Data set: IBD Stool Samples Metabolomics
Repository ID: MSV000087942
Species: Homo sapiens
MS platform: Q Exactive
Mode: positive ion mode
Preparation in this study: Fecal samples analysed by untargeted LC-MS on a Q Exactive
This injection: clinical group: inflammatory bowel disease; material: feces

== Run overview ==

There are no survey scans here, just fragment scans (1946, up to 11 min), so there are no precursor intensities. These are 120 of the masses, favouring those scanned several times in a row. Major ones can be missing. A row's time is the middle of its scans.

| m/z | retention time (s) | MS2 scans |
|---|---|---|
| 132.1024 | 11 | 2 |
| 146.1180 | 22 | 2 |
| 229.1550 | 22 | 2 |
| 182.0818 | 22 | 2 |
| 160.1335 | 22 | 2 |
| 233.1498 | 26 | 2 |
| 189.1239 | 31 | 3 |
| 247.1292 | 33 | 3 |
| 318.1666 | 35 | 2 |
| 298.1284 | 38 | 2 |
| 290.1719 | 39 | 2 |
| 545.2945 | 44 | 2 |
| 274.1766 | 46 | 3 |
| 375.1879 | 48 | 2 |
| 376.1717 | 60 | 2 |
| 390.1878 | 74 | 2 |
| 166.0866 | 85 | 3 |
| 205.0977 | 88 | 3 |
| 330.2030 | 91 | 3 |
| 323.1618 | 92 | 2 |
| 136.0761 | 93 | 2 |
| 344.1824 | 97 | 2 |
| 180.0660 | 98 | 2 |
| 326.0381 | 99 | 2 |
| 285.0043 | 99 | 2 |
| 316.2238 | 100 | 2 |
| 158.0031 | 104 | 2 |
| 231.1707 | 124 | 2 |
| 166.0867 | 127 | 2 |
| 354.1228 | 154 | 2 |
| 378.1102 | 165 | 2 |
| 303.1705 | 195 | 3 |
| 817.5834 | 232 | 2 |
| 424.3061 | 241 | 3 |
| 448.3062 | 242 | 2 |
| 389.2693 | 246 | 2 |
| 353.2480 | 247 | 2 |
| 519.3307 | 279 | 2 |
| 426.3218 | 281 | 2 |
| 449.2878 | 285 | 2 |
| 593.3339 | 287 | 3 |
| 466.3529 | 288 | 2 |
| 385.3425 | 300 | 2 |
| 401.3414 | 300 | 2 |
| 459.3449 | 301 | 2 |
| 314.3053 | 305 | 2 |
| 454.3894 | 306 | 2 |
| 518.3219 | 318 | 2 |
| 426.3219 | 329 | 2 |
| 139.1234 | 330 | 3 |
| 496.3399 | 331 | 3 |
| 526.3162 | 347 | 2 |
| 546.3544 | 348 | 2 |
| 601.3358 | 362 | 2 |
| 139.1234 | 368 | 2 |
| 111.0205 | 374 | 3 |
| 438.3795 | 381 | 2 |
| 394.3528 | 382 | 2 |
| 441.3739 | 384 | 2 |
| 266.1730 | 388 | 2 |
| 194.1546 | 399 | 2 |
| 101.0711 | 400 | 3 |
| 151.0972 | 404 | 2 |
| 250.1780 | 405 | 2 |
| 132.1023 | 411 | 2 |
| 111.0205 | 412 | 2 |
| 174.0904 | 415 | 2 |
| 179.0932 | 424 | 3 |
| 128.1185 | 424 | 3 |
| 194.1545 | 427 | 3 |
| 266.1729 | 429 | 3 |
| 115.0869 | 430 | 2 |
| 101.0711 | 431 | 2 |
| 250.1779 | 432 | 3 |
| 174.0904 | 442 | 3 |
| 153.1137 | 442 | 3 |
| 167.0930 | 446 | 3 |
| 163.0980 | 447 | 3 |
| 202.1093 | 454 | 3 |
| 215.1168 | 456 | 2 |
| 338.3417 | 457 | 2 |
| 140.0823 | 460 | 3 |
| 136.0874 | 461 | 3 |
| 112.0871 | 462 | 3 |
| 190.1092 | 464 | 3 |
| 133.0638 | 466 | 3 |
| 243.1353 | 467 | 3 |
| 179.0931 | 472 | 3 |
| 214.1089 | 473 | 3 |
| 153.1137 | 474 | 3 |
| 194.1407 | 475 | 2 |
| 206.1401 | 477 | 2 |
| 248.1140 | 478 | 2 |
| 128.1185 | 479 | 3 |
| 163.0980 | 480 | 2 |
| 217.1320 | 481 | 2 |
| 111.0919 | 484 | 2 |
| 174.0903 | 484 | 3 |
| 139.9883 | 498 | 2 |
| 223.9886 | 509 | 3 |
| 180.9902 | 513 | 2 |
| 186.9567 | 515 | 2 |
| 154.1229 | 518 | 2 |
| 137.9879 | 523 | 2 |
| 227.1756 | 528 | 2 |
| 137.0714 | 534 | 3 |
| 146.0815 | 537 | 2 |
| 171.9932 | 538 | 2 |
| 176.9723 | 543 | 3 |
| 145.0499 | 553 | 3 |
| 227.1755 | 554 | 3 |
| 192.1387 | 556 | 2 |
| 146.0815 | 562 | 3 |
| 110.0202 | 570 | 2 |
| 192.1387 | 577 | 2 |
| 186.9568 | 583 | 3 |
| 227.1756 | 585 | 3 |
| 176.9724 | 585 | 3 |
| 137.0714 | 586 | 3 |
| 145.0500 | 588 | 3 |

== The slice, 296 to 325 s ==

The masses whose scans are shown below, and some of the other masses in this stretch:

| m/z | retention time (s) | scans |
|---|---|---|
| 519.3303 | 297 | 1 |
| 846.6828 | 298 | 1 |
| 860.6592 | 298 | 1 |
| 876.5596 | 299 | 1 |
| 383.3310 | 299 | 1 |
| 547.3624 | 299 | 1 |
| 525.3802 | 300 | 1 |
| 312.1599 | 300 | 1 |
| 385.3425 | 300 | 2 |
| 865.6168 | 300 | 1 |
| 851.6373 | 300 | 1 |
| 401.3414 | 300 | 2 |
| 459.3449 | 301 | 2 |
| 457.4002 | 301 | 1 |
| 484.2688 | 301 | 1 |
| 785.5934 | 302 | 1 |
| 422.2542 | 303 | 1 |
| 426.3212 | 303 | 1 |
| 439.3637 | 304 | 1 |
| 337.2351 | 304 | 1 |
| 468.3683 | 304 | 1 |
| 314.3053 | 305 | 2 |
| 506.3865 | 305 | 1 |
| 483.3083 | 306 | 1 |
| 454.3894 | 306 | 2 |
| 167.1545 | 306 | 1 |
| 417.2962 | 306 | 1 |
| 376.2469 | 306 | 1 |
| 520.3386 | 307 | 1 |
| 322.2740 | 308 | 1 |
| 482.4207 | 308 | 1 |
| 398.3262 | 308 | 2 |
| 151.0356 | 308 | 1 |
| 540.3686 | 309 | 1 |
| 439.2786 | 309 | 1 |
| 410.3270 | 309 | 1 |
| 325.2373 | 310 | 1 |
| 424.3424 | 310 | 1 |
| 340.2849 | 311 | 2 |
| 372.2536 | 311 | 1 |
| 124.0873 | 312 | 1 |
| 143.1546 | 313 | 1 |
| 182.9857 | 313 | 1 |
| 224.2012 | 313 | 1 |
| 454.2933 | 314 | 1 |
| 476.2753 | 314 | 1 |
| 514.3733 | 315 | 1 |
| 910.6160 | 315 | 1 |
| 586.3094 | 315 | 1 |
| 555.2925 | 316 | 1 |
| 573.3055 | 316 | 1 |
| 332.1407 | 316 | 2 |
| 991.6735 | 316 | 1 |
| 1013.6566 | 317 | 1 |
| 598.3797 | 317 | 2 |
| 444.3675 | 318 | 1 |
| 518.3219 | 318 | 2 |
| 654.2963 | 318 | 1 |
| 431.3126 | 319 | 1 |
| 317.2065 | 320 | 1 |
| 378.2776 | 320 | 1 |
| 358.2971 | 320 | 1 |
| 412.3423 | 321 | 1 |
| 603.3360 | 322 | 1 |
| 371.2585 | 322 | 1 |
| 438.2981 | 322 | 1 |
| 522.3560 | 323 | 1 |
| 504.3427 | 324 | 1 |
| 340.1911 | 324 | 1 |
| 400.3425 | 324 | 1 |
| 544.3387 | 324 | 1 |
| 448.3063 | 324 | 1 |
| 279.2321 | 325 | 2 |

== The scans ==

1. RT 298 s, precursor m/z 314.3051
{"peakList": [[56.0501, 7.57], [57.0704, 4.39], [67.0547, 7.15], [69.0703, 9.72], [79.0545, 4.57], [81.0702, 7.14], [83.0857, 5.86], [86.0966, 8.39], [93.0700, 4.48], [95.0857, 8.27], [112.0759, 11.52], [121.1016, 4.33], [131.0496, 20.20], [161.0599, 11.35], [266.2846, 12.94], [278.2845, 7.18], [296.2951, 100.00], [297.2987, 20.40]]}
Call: C19H40NO2+; most likely C19H39NO2 as [M+H]+. No structure assigned. (p = 0.95).
Peak formulas, by exact mass: 56.0501: C3H6N+ | 57.0704: C4H9+ | 67.0547: C5H7+ | 69.0703: C5H9+ | 79.0545: C6H7+ | 81.0702: C6H9+ | 83.0857: C6H11+ | 86.0966: C5H12N+ | 93.0700: C7H9+ | 95.0857: C7H11+ | 112.0759: C6H10NO+ | 121.1016: C9H13+ | 266.2846: C18H36N+ (loss of CH4O2) | 278.2845: C19H36N+ (loss of 2 H2O) | 296.2951: C19H38NO+ (loss of H2O)

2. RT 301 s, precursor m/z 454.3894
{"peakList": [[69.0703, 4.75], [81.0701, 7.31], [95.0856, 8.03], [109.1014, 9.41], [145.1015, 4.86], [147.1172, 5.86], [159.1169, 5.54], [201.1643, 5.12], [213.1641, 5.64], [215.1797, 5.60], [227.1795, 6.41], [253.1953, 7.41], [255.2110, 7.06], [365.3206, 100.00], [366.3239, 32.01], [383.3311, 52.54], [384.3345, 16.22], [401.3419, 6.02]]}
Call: C27H52NO4+; most likely C27H48O4 as [M+NH4]+. No structure assigned. (p = 0.99). Class: Steroids and steroid derivatives.
Peak formulas, by exact mass: 69.0703: C5H9+ | 81.0701: C6H9+ | 95.0856: C7H11+ | 109.1014: C8H13+ | 145.1015: C11H13+ | 147.1172: C11H15+ | 159.1169: C12H15+ | 201.1643: C15H21+ | 213.1641: C16H21+ | 215.1797: C16H23+ | 227.1795: C17H23+ | 365.3206: C27H41+ | 383.3311: C27H43O+ | 401.3419: C27H45O2+ (loss of 2 H2O + NH3)
Possible structures for C27H48O4 [M+NH4]+ (probability): Cholestane-3,7,12,25-tetrol, CC(CCCC(C)(C)O)C1CCC2C3C(O)CC4CC(O)CCC4(C)C3CC(O)C12C (0.11) | 5beta-cholestane-3alpha,7alpha,12alpha,26-tetrol, CC(CO)CCCC(C)C1CCC2C3C(O)CC4CC(O)CCC4(C)C3CC(O)C12C (0.08) | 5beta-cholestane-3alpha,7alpha,12alpha,24-tetrol, CC(C)C(O)CCC(C)C1CCC2C3C(O)CC4CC(O)CCC4(C)C3CC(O)C12C (0.05) | 5beta-Cholestane-3alpha,7alpha,12alpha,23-tetrol, CC(C)CC(O)CC(C)C1CCC2C3C(O)CC4CC(O)CCC4(C)C3CC(O)C12C (0.03) | other (0.73)

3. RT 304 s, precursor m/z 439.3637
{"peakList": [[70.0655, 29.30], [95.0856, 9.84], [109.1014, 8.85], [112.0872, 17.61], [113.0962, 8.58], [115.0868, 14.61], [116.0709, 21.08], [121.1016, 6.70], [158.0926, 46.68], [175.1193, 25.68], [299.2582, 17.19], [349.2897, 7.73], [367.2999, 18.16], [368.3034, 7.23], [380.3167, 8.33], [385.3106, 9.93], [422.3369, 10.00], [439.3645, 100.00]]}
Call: Tentatively the lipid FA 18:1 amide of arginine (C24H46N4O3, [M+H]+). (p = 0.50).
Peak formulas, by exact mass: 70.0655: C4H8N+ | 95.0856: C7H11+ | 109.1014: C8H13+ | 112.0872: C5H10N3+ | 113.0962: C7H13O+ | 115.0868: C5H11N2O+ | 116.0709: C5H10NO2+ | 121.1016: C9H13+ | 158.0926: C6H12N3O2+ | 175.1193: C6H15N4O2+ | 299.2582: C18H35O3+ (loss of C6H12N4) | 367.2999: C24H37N3+• | 380.3167: C23H42NO3+ (loss of CH5N3) | 385.3106: C24H39N3O+• | 439.3645: C24H47N4O3+ (precursor)

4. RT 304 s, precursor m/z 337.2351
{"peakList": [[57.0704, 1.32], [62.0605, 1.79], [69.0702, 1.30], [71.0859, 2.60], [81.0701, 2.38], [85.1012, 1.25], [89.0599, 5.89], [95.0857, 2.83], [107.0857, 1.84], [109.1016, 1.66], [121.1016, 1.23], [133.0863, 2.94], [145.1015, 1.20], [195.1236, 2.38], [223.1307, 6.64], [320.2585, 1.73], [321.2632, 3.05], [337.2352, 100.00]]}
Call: Best ion formula, uncertain: C18H34NaO4+. A better scan would help confirm this. (p = 0.79).
Peak formulas, by exact mass: 57.0704: C4H9+ | 69.0702: C5H9+ | 71.0859: C5H11+ | 81.0701: C6H9+ | 85.1012: C6H13+ | 95.0857: C7H11+ | 107.0857: C8H11+ | 109.1016: C8H13+ | 121.1016: C9H13+ | 145.1015: C11H13+ | 223.1307: C11H20NaO3+ (loss of C7H14O) | 337.2352: C18H34NaO4+ (precursor)

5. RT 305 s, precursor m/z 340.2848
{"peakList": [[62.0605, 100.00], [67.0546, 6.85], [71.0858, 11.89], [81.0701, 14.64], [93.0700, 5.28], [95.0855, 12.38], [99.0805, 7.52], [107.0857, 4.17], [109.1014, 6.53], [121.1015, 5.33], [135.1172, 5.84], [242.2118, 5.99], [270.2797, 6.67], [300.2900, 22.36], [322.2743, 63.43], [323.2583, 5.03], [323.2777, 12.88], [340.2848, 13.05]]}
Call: C20H38NO3+; most likely C20H37NO3 as [M+H]+. No structure assigned. (p = 0.91).
Peak formulas, by exact mass: 62.0605: C2H8NO+ | 67.0546: C5H7+ | 71.0858: C5H11+ | 81.0701: C6H9+ | 93.0700: C7H9+ | 95.0855: C7H11+ | 99.0805: C6H11O+ | 107.0857: C8H11+ | 109.1014: C8H13+ | 121.1015: C9H13+ | 135.1172: C10H15+ | 242.2118: C14H28NO2+ (loss of C6H10O) | 270.2797: C17H36NO+ (loss of C3H2O2) | 322.2743: C20H36NO2+ (loss of H2O) | 323.2583: C20H35O3+ (loss of NH3) | 340.2848: C20H38NO3+ (precursor)

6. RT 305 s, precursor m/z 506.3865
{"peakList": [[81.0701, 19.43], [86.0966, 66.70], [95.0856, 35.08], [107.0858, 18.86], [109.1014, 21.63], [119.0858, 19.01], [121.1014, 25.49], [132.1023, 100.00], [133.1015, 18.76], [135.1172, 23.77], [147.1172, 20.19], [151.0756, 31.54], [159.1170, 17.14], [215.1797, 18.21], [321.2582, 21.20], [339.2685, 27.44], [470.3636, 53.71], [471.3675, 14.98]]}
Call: Tentatively Ile-CDCA, CCC(C)C(NC(=O)CCC(C)C1CCC2C3C(O)CC4CC(O)CCC4(C)C3CCC12C)C(=O)O or a related isomer (C30H51NO5, [M+H]+). (p = 0.66). Class: Steroids and steroid derivatives.
Peak formulas, by exact mass: 81.0701: C6H9+ | 86.0966: C5H12N+ | 95.0856: C7H11+ | 107.0858: C8H11+ | 109.1014: C8H13+ | 119.0858: C9H11+ | 121.1014: C9H13+ | 132.1023: C6H14NO2+ | 133.1015: C10H13+ | 135.1172: C10H15+ | 147.1172: C11H15+ | 151.0756: C9H11O2+ | 159.1170: C12H15+ | 215.1797: C16H23+ | 470.3636: C30H48NO3+ (loss of 2 H2O)

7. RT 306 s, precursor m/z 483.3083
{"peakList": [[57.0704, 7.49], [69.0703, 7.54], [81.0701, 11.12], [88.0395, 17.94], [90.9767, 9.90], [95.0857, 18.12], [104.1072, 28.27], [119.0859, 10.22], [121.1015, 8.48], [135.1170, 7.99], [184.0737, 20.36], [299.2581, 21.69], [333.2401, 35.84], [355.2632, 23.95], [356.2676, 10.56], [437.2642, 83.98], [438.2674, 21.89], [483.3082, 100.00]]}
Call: Best ion formula, uncertain: C28H44NaO5+. A better scan would help confirm this.

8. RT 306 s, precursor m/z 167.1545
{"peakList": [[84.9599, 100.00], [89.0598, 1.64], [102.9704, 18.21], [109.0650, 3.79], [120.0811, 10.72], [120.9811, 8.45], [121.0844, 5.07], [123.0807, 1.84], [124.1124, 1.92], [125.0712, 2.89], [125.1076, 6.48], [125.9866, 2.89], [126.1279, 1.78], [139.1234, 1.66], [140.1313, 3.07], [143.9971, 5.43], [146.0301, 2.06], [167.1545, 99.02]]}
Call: Best ion formula, uncertain: C10H19N2+. This spectrum alone may not be enough to confirm it. Some main peaks are unassigned, so the spectrum may be mixed.

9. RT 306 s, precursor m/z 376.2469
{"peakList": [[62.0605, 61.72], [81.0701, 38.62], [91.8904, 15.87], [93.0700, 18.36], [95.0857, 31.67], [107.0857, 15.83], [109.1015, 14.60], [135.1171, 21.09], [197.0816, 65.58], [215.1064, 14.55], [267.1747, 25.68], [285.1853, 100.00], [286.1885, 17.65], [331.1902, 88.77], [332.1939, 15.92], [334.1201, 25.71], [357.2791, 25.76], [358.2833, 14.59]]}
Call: Best ion formula, uncertain: C22H34NO4+. A better scan would help confirm this. (p = 0.69).
Peak formulas, by exact mass: 81.0701: C6H9+ | 93.0700: C7H9+ | 95.0857: C7H11+ | 107.0857: C8H11+ | 109.1015: C8H13+ | 135.1171: C10H15+ | 197.0816: C10H13O4+ (loss of C12H21N) | 215.1064: C14H15O2+ (loss of C8H19NO2) | 267.1747: C19H23O+ | 285.1853: C19H25O2+ (loss of C3H9NO2) | 331.1902: C20H27O4+ (loss of C2H7N)

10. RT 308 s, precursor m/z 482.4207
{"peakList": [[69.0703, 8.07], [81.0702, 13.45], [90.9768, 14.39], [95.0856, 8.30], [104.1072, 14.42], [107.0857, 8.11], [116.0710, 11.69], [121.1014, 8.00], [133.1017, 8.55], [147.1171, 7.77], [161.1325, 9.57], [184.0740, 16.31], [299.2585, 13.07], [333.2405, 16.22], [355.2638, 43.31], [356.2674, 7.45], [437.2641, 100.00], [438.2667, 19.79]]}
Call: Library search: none. Formula: undetermined. Small ions: 161.1325 C12H17+, 147.1171 C11H15+, 133.1017 C10H13+, 121.1014 C9H13+, 116.0710 C5H10NO2+, 107.0857 C8H11+, 104.1072 C5H14NO+, 95.0856 C7H11+, 81.0702 C6H9+, 69.0703 C5H9+.

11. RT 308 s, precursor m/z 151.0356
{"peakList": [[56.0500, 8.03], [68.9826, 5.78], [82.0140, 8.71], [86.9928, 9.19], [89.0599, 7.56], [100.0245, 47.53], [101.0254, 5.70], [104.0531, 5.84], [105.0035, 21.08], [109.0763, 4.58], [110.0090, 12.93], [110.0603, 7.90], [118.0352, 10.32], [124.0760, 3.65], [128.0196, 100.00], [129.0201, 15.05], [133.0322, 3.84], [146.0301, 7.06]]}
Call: Probably not a sample metabolite as such: magnesium adduct ion, MgC5H7N2O2+. (p = 0.79)

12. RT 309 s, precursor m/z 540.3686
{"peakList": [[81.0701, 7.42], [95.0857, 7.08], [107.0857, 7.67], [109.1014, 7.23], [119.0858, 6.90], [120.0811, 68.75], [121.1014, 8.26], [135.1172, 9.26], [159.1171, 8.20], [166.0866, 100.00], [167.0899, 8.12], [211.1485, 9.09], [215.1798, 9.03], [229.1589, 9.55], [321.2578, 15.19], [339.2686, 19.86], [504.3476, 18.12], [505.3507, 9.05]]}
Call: Phe-DCA, C33H49NO5, [M+H]+, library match (level 2). SMILES CC(CCC(=O)NC(Cc1ccccc1)C(=O)O)C1CCC2C3CCC4CC(O)CCC4(C)C3CC(O)C12C Could also be Phe-HDCA (CC(CCC(=O)NC(Cc1ccccc1)C(=O)O)C1CCC2C3CC(O)C4CC(O)CCC4(C)C3CCC12C).
Peak formulas, by exact mass: 81.0701: C6H9+ | 95.0857: C7H11+ | 107.0857: C8H11+ | 109.1014: C8H13+ | 119.0858: C9H11+ | 120.0811: C8H10N+ | 121.1014: C9H13+ | 135.1172: C10H15+ | 159.1171: C12H15+ | 166.0866: C9H12NO2+ | 211.1485: C16H19+ | 215.1798: C16H23+ | 229.1589: C16H21O+ | 321.2578: C24H33+ | 339.2686: C24H35O+ | 504.3476: C33H46NO3+ (loss of 2 H2O)

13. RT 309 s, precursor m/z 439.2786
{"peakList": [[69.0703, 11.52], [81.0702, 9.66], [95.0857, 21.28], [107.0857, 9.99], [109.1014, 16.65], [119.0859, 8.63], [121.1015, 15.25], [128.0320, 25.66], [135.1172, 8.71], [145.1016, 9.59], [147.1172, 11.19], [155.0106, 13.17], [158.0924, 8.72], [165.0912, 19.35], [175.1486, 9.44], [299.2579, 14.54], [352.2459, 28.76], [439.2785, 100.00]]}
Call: Best ion formula, uncertain: C21H40N2NaO6+. A better scan would help confirm this. (p = 0.79).
Peak formulas, by exact mass: 69.0703: C5H9+ | 81.0702: C6H9+ | 95.0857: C7H11+ | 107.0857: C8H11+ | 109.1014: C8H13+ | 119.0859: C9H11+ | 121.1015: C9H13+ | 128.0320: C3H7NNaO3+ | 135.1172: C10H15+ | 145.1016: C11H13+ | 147.1172: C11H15+ | 165.0912: C10H13O2+ | 175.1486: C13H19+ | 299.2579: C18H35O3+ (loss of C3H5N2NaO3) | 352.2459: C18H35NNaO4+ (loss of C3H5NO2) | 439.2785: C21H40N2NaO6+ (precursor)

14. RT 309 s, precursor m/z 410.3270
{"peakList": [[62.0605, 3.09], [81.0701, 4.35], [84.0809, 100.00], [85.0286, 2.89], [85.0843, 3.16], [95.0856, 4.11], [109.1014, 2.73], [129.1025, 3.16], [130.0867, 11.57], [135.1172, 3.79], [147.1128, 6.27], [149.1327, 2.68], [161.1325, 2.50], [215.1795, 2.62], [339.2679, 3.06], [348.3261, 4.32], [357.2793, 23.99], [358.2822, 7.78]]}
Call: Ion formula C24H44NO4+; adduct and structure open. (p = 0.91). Class: Steroids and steroid derivatives. A better scan would help confirm this.
Peak formulas, by exact mass: 81.0701: C6H9+ | 95.0856: C7H11+ | 348.3261: C23H42NO+ (loss of CH2O3) | 357.2793: C24H37O2+ (loss of 2 H2O + NH3)

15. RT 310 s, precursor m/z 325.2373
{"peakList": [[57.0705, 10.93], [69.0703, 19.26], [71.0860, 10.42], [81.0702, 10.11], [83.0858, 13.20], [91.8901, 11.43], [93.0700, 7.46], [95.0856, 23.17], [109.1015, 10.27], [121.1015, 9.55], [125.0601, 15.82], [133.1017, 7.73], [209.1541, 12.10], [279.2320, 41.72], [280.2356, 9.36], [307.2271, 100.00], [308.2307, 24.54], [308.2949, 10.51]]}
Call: C19H33O4+; most likely C19H32O4 as [M+H]+. No structure assigned. (p = 0.94).
Peak formulas, by exact mass: 57.0705: C4H9+ | 69.0703: C5H9+ | 71.0860: C5H11+ | 81.0702: C6H9+ | 83.0858: C6H11+ | 93.0700: C7H9+ | 95.0856: C7H11+ | 109.1015: C8H13+ | 121.1015: C9H13+ | 125.0601: C7H9O2+ | 133.1017: C10H13+ (loss of C9H20O4) | 209.1541: C13H21O2+ (loss of C6H12O2) | 279.2320: C18H31O2+ (loss of CH2O2) | 307.2271: C19H31O3+ (loss of H2O)

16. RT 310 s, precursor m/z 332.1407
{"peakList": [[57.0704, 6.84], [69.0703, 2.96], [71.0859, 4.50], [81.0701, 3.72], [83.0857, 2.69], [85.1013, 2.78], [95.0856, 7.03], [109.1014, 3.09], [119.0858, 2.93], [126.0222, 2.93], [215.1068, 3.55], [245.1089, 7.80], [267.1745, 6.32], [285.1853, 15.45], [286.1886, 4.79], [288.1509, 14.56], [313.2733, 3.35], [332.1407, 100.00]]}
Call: C17H19FN3O3+; most likely C17H18FN3O3 as [M+H]+. No structure assigned. (p = 0.91). Class: Quinolines and derivatives.
Peak formulas, by exact mass: 57.0704: C4H9+ | 69.0703: C5H9+ | 71.0859: C5H11+ | 81.0701: C6H9+ | 83.0857: C6H11+ | 85.1013: C6H13+ | 95.0856: C7H11+ | 109.1014: C8H13+ | 119.0858: C9H11+ | 215.1068: C14H15O2+ (loss of C3H4FN3O) | 245.1089: C14H14FN2O+ (loss of C3H5NO2) | 288.1509: C16H19FN3O+ (loss of CO2) | 332.1407: C17H19FN3O3+ (precursor)

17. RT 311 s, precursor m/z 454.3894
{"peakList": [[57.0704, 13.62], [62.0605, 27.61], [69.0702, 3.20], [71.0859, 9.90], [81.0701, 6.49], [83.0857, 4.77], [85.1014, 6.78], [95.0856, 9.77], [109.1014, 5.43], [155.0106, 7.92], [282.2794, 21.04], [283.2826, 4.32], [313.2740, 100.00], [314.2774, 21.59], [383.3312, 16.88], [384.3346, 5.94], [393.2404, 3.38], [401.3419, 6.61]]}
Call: Ion formula C27H52NO4+; adduct and structure open. (p = 0.93). Class: Steroids and steroid derivatives. A better scan would help confirm this.
Peak formulas, by exact mass: 57.0704: C4H9+ | 71.0859: C5H11+ | 81.0701: C6H9+ | 83.0857: C6H11+ | 85.1014: C6H13+ | 95.0856: C7H11+ | 109.1014: C8H13+ | 282.2794: C18H36NO+ (loss of C9H16O3) | 313.2740: C19H37O3+ (loss of C8H15NO) | 383.3312: C27H43O+ | 401.3419: C27H45O2+ (loss of 2 H2O + NH3)

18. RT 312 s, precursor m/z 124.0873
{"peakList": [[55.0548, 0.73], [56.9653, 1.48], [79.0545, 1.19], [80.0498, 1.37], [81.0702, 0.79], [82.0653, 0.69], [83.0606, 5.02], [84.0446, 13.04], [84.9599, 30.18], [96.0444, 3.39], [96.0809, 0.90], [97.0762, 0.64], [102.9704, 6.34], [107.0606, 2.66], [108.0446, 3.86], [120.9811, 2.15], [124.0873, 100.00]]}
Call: Best ion formula, uncertain: C6H10N3+. This spectrum alone may not be enough to confirm it.

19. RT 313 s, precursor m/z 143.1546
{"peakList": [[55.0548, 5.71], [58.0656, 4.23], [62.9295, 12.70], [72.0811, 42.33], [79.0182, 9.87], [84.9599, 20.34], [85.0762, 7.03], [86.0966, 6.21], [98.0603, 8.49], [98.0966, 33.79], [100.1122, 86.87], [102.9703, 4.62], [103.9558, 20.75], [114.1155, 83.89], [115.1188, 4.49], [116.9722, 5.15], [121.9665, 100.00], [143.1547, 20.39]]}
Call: C8H19N2+; most likely C8H18N2 as [M+H]+. No structure assigned. (p = 0.79).
Peak formulas, by exact mass: 55.0548: C4H7+ (loss of C4H12N2) | 58.0656: C3H8N+ (loss of C5H11N) | 72.0811: C4H10N+ (loss of C4H9N) | 85.0762: C4H9N2+ (loss of C4H10) | 86.0966: C5H12N+ (loss of C3H7N) | 98.0966: C6H12N+ (loss of C2H7N) | 100.1122: C6H14N+ (loss of C2H5N) | 143.1547: C8H19N2+ (precursor)

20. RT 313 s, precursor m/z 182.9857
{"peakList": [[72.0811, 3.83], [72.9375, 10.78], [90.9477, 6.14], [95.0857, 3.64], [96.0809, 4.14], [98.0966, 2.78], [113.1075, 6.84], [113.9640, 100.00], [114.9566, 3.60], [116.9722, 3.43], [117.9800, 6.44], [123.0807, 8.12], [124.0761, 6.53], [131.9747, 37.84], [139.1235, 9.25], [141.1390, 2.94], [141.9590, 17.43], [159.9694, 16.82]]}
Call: Likely inorganic or metal-containing ion. (p = 0.80)

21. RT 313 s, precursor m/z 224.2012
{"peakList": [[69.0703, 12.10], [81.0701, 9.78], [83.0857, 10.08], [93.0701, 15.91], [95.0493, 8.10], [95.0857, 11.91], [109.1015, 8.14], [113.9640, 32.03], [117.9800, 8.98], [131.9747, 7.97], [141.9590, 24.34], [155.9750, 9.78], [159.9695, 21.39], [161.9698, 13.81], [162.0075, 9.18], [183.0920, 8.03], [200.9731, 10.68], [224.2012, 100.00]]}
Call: Ion formula C14H26NO+; adduct and structure open.

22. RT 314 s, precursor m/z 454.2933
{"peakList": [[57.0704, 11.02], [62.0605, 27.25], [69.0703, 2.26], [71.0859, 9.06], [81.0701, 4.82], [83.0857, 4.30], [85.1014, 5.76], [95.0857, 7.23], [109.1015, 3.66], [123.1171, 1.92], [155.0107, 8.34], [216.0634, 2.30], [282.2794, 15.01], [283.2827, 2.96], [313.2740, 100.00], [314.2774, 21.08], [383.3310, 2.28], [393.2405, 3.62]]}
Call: LPE 16:0, C21H44NO7P, [M+H]+; lysophosphatidylethanolamine by its class-specific fragments. Branching and the place of the chain on the backbone are not determined.
Peak formulas, by exact mass: 57.0704: C4H9+ | 62.0605: C2H8NO+ | 71.0859: C5H11+ | 81.0701: C6H9+ | 83.0857: C6H11+ | 85.1014: C6H13+ | 95.0857: C7H11+ | 155.0107: C3H8O5P+ | 282.2794: C18H36NO+ (loss of C3H9O6P) | 313.2740: C19H37O3+ (loss of C2H8NO4P)

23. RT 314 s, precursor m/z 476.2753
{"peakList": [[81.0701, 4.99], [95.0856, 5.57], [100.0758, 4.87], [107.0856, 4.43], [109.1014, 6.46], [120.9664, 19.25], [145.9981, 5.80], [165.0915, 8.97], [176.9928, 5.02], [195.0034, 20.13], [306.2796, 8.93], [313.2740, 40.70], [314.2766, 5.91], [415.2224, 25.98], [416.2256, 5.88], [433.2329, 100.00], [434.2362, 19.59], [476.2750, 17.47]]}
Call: Elutes with scan 22, and together they fit one molecule, C21H44NO7P, as [M+H]+ there and [M+Na]+ here. C21H44NO7P, [M+Na]+: LPE 16:0 or an isomer (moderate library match).
Peak formulas, by exact mass: 81.0701: C6H9+ | 95.0856: C7H11+ | 109.1014: C8H13+ | 145.9981: C2H6NNaO3P+ | 176.9928: C3H7NaO5P+ | 195.0034: C3H9NaO6P+ | 313.2740: C19H37O3+ (loss of C2H7NNaO4P) | 415.2224: C19H37NaO6P+ (loss of C2H7NO) | 433.2329: C19H39NaO7P+ (loss of C2H5N) | 476.2750: C21H44NNaO7P+ (precursor)

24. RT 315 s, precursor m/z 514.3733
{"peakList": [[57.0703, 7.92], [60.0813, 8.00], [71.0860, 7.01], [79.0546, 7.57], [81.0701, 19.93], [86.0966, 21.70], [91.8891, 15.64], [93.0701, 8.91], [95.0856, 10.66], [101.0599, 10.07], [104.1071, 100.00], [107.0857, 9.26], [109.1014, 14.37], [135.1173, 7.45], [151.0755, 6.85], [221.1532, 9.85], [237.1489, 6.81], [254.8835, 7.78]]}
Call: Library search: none. Ranked ion formulas (unconfirmed): C28H52NO7+, score 0.33. Small ions: 135.1173 C10H15+, 109.1014 C8H13+, 107.0857 C8H11+, 104.1071 C5H14NO+, 101.0599 C5H9O2+, 95.0856 C7H11+, 93.0701 C7H9+, 86.0966 C5H12N+, 81.0701 C6H9+, 79.0546 C6H7+, 71.0860 C5H11+, 60.0813 C3H10N+, 57.0703 C4H9+.

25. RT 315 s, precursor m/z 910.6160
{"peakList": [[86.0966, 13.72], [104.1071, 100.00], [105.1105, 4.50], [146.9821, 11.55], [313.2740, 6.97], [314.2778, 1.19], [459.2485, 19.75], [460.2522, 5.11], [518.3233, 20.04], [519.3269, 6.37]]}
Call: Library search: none. Formula: undetermined. Small ions: 104.1071 C5H14NO+, 86.0966 C5H12N+.

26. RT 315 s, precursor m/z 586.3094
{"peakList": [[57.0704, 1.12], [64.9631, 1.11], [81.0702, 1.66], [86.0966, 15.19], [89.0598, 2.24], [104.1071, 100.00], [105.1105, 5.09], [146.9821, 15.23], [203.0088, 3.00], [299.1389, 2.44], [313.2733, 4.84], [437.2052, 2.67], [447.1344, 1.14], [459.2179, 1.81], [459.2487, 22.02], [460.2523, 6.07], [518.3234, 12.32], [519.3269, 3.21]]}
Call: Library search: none. Formula: undetermined. Small ions: 104.1071 C5H14NO+, 86.0966 C5H12N+.

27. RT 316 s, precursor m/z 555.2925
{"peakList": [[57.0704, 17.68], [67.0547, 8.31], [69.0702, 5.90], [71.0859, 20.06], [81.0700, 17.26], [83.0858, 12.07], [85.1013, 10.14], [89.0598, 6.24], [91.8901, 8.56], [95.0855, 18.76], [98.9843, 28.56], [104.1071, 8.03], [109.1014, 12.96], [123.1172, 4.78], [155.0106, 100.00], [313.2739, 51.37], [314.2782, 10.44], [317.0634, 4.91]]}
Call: Probably LPI 16:0, C25H49O12P, as [M+H-H2O]+. (p = 0.80).
Peak formulas, by exact mass: 57.0704: C4H9+ | 67.0547: C5H7+ | 69.0702: C5H9+ | 71.0859: C5H11+ | 81.0700: C6H9+ | 83.0858: C6H11+ | 85.1013: C6H13+ | 89.0598: C4H9O2+ | 95.0855: C7H11+ | 98.9843: H4O4P+ | 109.1014: C8H13+ | 123.1172: C9H15+ | 155.0106: C3H8O5P+ | 313.2739: C19H37O3+ | 317.0634: C9H18O10P+

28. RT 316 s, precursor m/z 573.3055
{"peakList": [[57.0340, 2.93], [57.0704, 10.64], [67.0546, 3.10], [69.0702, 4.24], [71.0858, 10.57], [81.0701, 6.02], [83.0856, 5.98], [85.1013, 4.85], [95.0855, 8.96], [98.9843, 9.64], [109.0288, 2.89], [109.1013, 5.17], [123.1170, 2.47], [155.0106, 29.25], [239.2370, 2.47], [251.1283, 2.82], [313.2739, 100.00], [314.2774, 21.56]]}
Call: Probably LPI 16:0, C25H49O12P, as [M+H]+. (p = 0.77).
Peak formulas, by exact mass: 57.0704: C4H9+ | 69.0702: C5H9+ | 71.0858: C5H11+ | 81.0701: C6H9+ | 83.0856: C6H11+ | 85.1013: C6H13+ | 95.0855: C7H11+ | 98.9843: H4O4P+ | 109.1013: C8H13+ | 155.0106: C3H8O5P+ | 313.2739: C19H37O3+

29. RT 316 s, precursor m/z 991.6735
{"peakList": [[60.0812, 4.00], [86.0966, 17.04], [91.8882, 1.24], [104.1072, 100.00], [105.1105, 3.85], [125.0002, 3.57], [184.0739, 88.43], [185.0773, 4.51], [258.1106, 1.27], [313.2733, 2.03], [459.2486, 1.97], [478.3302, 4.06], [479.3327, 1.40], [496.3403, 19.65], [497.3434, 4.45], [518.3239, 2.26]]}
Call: Ion formula C48H101N2O14P2+; adduct and structure open. (p = 0.98). Class: Glycerophospholipids.
Peak formulas, by exact mass: 60.0812: C3H10N+ | 86.0966: C5H12N+ | 104.1072: C5H14NO+ | 184.0739: C5H15NO4P+ | 478.3302: C24H49NO6P+ | 496.3403: C24H51NO7P+

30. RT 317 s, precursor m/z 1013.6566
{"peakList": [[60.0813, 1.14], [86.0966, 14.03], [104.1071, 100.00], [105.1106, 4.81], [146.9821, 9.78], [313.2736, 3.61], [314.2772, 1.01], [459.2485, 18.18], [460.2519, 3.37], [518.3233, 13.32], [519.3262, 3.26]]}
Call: Ion formula C48H100N2NaO14P2+; adduct and structure open. (p = 0.99).
Peak formulas, by exact mass: 86.0966: C5H12N+ | 104.1071: C5H14NO+ | 146.9821: C2H5NaO4P+

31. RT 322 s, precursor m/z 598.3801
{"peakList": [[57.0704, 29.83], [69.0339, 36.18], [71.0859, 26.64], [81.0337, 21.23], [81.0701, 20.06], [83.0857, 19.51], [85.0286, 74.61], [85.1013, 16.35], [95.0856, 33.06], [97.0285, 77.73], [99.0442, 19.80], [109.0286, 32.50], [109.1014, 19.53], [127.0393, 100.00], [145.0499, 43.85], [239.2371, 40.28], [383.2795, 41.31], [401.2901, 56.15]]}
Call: C28H56NO12+; most likely C28H52O12 as [M+NH4]+. No structure assigned. (p = 0.99).
Peak formulas, by exact mass: 57.0704: C4H9+ | 69.0339: C4H5O+ | 71.0859: C5H11+ | 81.0337: C5H5O+ | 81.0701: C6H9+ | 83.0857: C6H11+ | 85.0286: C4H5O2+ | 85.1013: C6H13+ | 95.0856: C7H11+ | 97.0285: C5H5O2+ | 99.0442: C5H7O2+ | 109.0286: C6H5O2+ | 109.1014: C8H13+ | 127.0393: C6H7O3+ | 145.0499: C6H9O4+ | 239.2371: C16H31O+ | 401.2901: C22H41O6+ (loss of C6H15NO6)

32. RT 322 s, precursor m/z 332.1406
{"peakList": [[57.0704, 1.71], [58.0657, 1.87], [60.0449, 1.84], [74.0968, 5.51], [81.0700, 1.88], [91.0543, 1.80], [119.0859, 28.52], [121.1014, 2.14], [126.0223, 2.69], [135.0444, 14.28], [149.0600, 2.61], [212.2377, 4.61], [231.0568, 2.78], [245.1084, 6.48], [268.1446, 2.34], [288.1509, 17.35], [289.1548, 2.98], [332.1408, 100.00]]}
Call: C17H19FN3O3+; most likely C17H18FN3O3 as [M+H]+. No structure assigned. (p = 0.88). Class: Quinolines and derivatives.
Peak formulas, by exact mass: 57.0704: C4H9+ | 58.0657: C3H8N+ | 60.0449: C2H6NO+ | 74.0968: C4H12N+ | 81.0700: C6H9+ | 91.0543: C7H7+ | 119.0859: C9H11+ | 121.1014: C9H13+ | 135.0444: C8H7O2+ (loss of C9H12FN3O) | 149.0600: C9H9O2+ (loss of C8H10FN3O) | 231.0568: C12H8FN2O2+ (loss of C5H11NO) | 268.1446: C16H18N3O+ (loss of CHFO2) | 288.1509: C16H19FN3O+ (loss of CO2) | 332.1408: C17H19FN3O3+ (precursor)

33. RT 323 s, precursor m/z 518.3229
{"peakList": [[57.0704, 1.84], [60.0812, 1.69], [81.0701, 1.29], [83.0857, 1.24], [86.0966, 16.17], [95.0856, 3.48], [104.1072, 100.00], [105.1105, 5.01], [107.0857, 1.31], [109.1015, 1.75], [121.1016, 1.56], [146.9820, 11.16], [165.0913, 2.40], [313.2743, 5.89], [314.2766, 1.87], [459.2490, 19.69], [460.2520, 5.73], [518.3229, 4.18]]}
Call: C24H50NO7P, seen as [M+Na]+: LPC 16:0. The spectrum gives chain length, not branching or attachment site. Belongs to lysophosphatidylcholine.
Peak formulas, by exact mass: 57.0704: C4H9+ | 60.0812: C3H10N+ | 86.0966: C5H12N+ | 95.0856: C7H11+ | 104.1072: C5H14NO+ | 146.9820: C2H5NaO4P+ | 313.2743: C19H37O3+ | 459.2490: C21H41NaO7P+ (loss of C3H9N) | 518.3229: C24H50NNaO7P+ (precursor)

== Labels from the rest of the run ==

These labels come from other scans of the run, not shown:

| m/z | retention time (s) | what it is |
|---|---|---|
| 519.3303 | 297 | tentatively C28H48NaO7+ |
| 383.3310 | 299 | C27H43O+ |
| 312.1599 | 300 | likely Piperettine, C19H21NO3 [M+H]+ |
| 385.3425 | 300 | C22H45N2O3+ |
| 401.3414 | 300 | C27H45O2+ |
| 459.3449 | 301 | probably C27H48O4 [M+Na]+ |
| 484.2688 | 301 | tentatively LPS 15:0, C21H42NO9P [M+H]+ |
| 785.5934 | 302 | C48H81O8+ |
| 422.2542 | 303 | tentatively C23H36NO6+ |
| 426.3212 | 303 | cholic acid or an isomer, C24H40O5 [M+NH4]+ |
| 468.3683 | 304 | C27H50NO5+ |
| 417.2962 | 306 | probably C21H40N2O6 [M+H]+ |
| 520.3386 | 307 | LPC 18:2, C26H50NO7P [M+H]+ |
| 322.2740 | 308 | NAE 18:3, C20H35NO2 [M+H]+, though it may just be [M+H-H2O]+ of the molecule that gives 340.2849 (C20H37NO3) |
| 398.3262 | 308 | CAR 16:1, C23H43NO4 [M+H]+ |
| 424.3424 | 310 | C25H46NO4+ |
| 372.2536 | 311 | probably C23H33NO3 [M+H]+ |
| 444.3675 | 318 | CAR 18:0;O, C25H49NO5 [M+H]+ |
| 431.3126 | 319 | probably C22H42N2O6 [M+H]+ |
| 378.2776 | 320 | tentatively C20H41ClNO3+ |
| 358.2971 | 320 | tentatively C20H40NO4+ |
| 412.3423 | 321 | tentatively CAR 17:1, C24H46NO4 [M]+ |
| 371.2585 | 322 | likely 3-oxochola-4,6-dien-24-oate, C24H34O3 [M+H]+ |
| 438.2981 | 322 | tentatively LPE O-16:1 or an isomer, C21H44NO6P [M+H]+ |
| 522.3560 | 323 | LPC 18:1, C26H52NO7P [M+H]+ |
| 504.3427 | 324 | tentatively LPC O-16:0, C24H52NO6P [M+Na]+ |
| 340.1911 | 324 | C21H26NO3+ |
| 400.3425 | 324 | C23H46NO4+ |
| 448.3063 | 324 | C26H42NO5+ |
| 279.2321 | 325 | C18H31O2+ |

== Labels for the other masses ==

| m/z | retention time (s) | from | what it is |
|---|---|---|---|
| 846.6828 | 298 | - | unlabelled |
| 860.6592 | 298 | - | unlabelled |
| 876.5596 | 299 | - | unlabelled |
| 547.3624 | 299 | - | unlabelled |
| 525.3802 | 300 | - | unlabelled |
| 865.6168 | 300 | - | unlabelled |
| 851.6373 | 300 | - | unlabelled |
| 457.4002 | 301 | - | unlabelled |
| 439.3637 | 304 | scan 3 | tentatively FA 18:1 amide of arginine, C24H46N4O3 [M+H]+ |
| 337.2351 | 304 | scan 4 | tentatively C18H34NaO4+ |
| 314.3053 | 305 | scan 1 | probably C19H39NO2 [M+H]+ |
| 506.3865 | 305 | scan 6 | tentatively Ile-CDCA or an isomer, C30H51NO5 [M+H]+ |
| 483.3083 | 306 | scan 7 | tentatively C28H44NaO5+ |
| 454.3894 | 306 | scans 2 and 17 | probably C27H48O4 [M+NH4]+ |
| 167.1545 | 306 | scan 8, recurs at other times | tentatively C10H19N2+ (the spectrum may be mixed) (perhaps background, or a peak's tail) |
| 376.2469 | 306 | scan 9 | tentatively C22H34NO4+ |
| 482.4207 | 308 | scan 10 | unlabelled |
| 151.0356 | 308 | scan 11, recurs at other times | probably a magnesium adduct ion (perhaps background, or a peak's tail) |
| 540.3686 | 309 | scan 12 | putatively Phe-DCA or an isomer, C33H49NO5 [M+H]+ |
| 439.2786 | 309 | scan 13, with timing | probably [M+Na]+ of the molecule that gives 417.2962 (C21H40N2O6) |
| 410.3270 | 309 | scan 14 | probably C24H44NO4+ |
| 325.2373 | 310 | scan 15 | probably C19H32O4 [M+H]+ |
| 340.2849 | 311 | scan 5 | probably C20H37NO3 [M+H]+ |
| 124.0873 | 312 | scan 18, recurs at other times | tentatively C6H10N3+ (perhaps background, or a peak's tail) |
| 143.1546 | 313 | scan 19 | probably C8H18N2 [M+H]+ |
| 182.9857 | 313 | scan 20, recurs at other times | probably an inorganic or metal-containing ion (perhaps background, or a peak's tail) |
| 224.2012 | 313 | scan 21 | probably C14H26NO+ |
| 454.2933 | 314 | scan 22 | LPE 16:0, C21H44NO7P [M+H]+ |
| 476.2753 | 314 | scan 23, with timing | probably [M+Na]+ of the molecule that gives 454.2933 (LPE 16:0) |
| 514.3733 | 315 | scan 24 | unlabelled |
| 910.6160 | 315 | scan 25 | unlabelled |
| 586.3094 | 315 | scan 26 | unlabelled |
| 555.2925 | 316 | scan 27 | likely LPI 16:0, C25H49O12P [M+H-H2O]+ |
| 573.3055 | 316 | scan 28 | likely LPI 16:0, C25H49O12P [M+H]+ |
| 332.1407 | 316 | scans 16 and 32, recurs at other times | probably C17H18FN3O3 [M+H]+ (perhaps background, or a peak's tail) |
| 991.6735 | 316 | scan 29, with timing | probably [2M+H]+ of the molecule that gives 518.3219 (putatively LPC 16:0) |
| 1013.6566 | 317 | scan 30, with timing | probably [2M+Na]+ of the molecule that gives 518.3219 (putatively LPC 16:0) |
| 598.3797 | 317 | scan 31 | probably C28H52O12 [M+NH4]+ |
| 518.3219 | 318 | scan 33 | putatively LPC 16:0, C24H50NO7P [M+Na]+ |
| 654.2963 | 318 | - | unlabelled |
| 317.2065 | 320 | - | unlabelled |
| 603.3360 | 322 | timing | probably [M+Na]+ of the molecule that gives 598.3797 (C28H52O12) |
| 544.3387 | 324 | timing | probably [M+Na]+ of the molecule that gives 522.3560 (LPC 18:1) |

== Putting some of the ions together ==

- At 306 s, 2 masses probably come from one molecule, C21H40N2O6: 417.2962 [M+H]+ and 439.2786 [M+Na]+.
- At 314 s, 2 masses probably come from one molecule, LPE 16:0 (C21H44NO7P): 454.2933 [M+H]+ and 476.2753 [M+Na]+.
- At 317 s, 2 masses probably come from one molecule, C28H52O12: 598.3797 [M+NH4]+ and 603.3360 [M+Na]+.
- At 318 s, 3 masses probably come from one molecule, putatively LPC 16:0 (C24H50NO7P): 518.3219 [M+Na]+, 991.6735 [2M+H]+ and 1013.6566 [2M+Na]+.
- At 323 s, 2 masses probably come from one molecule, LPC 18:1 (C26H52NO7P): 522.3560 [M+H]+ and 544.3387 [M+Na]+.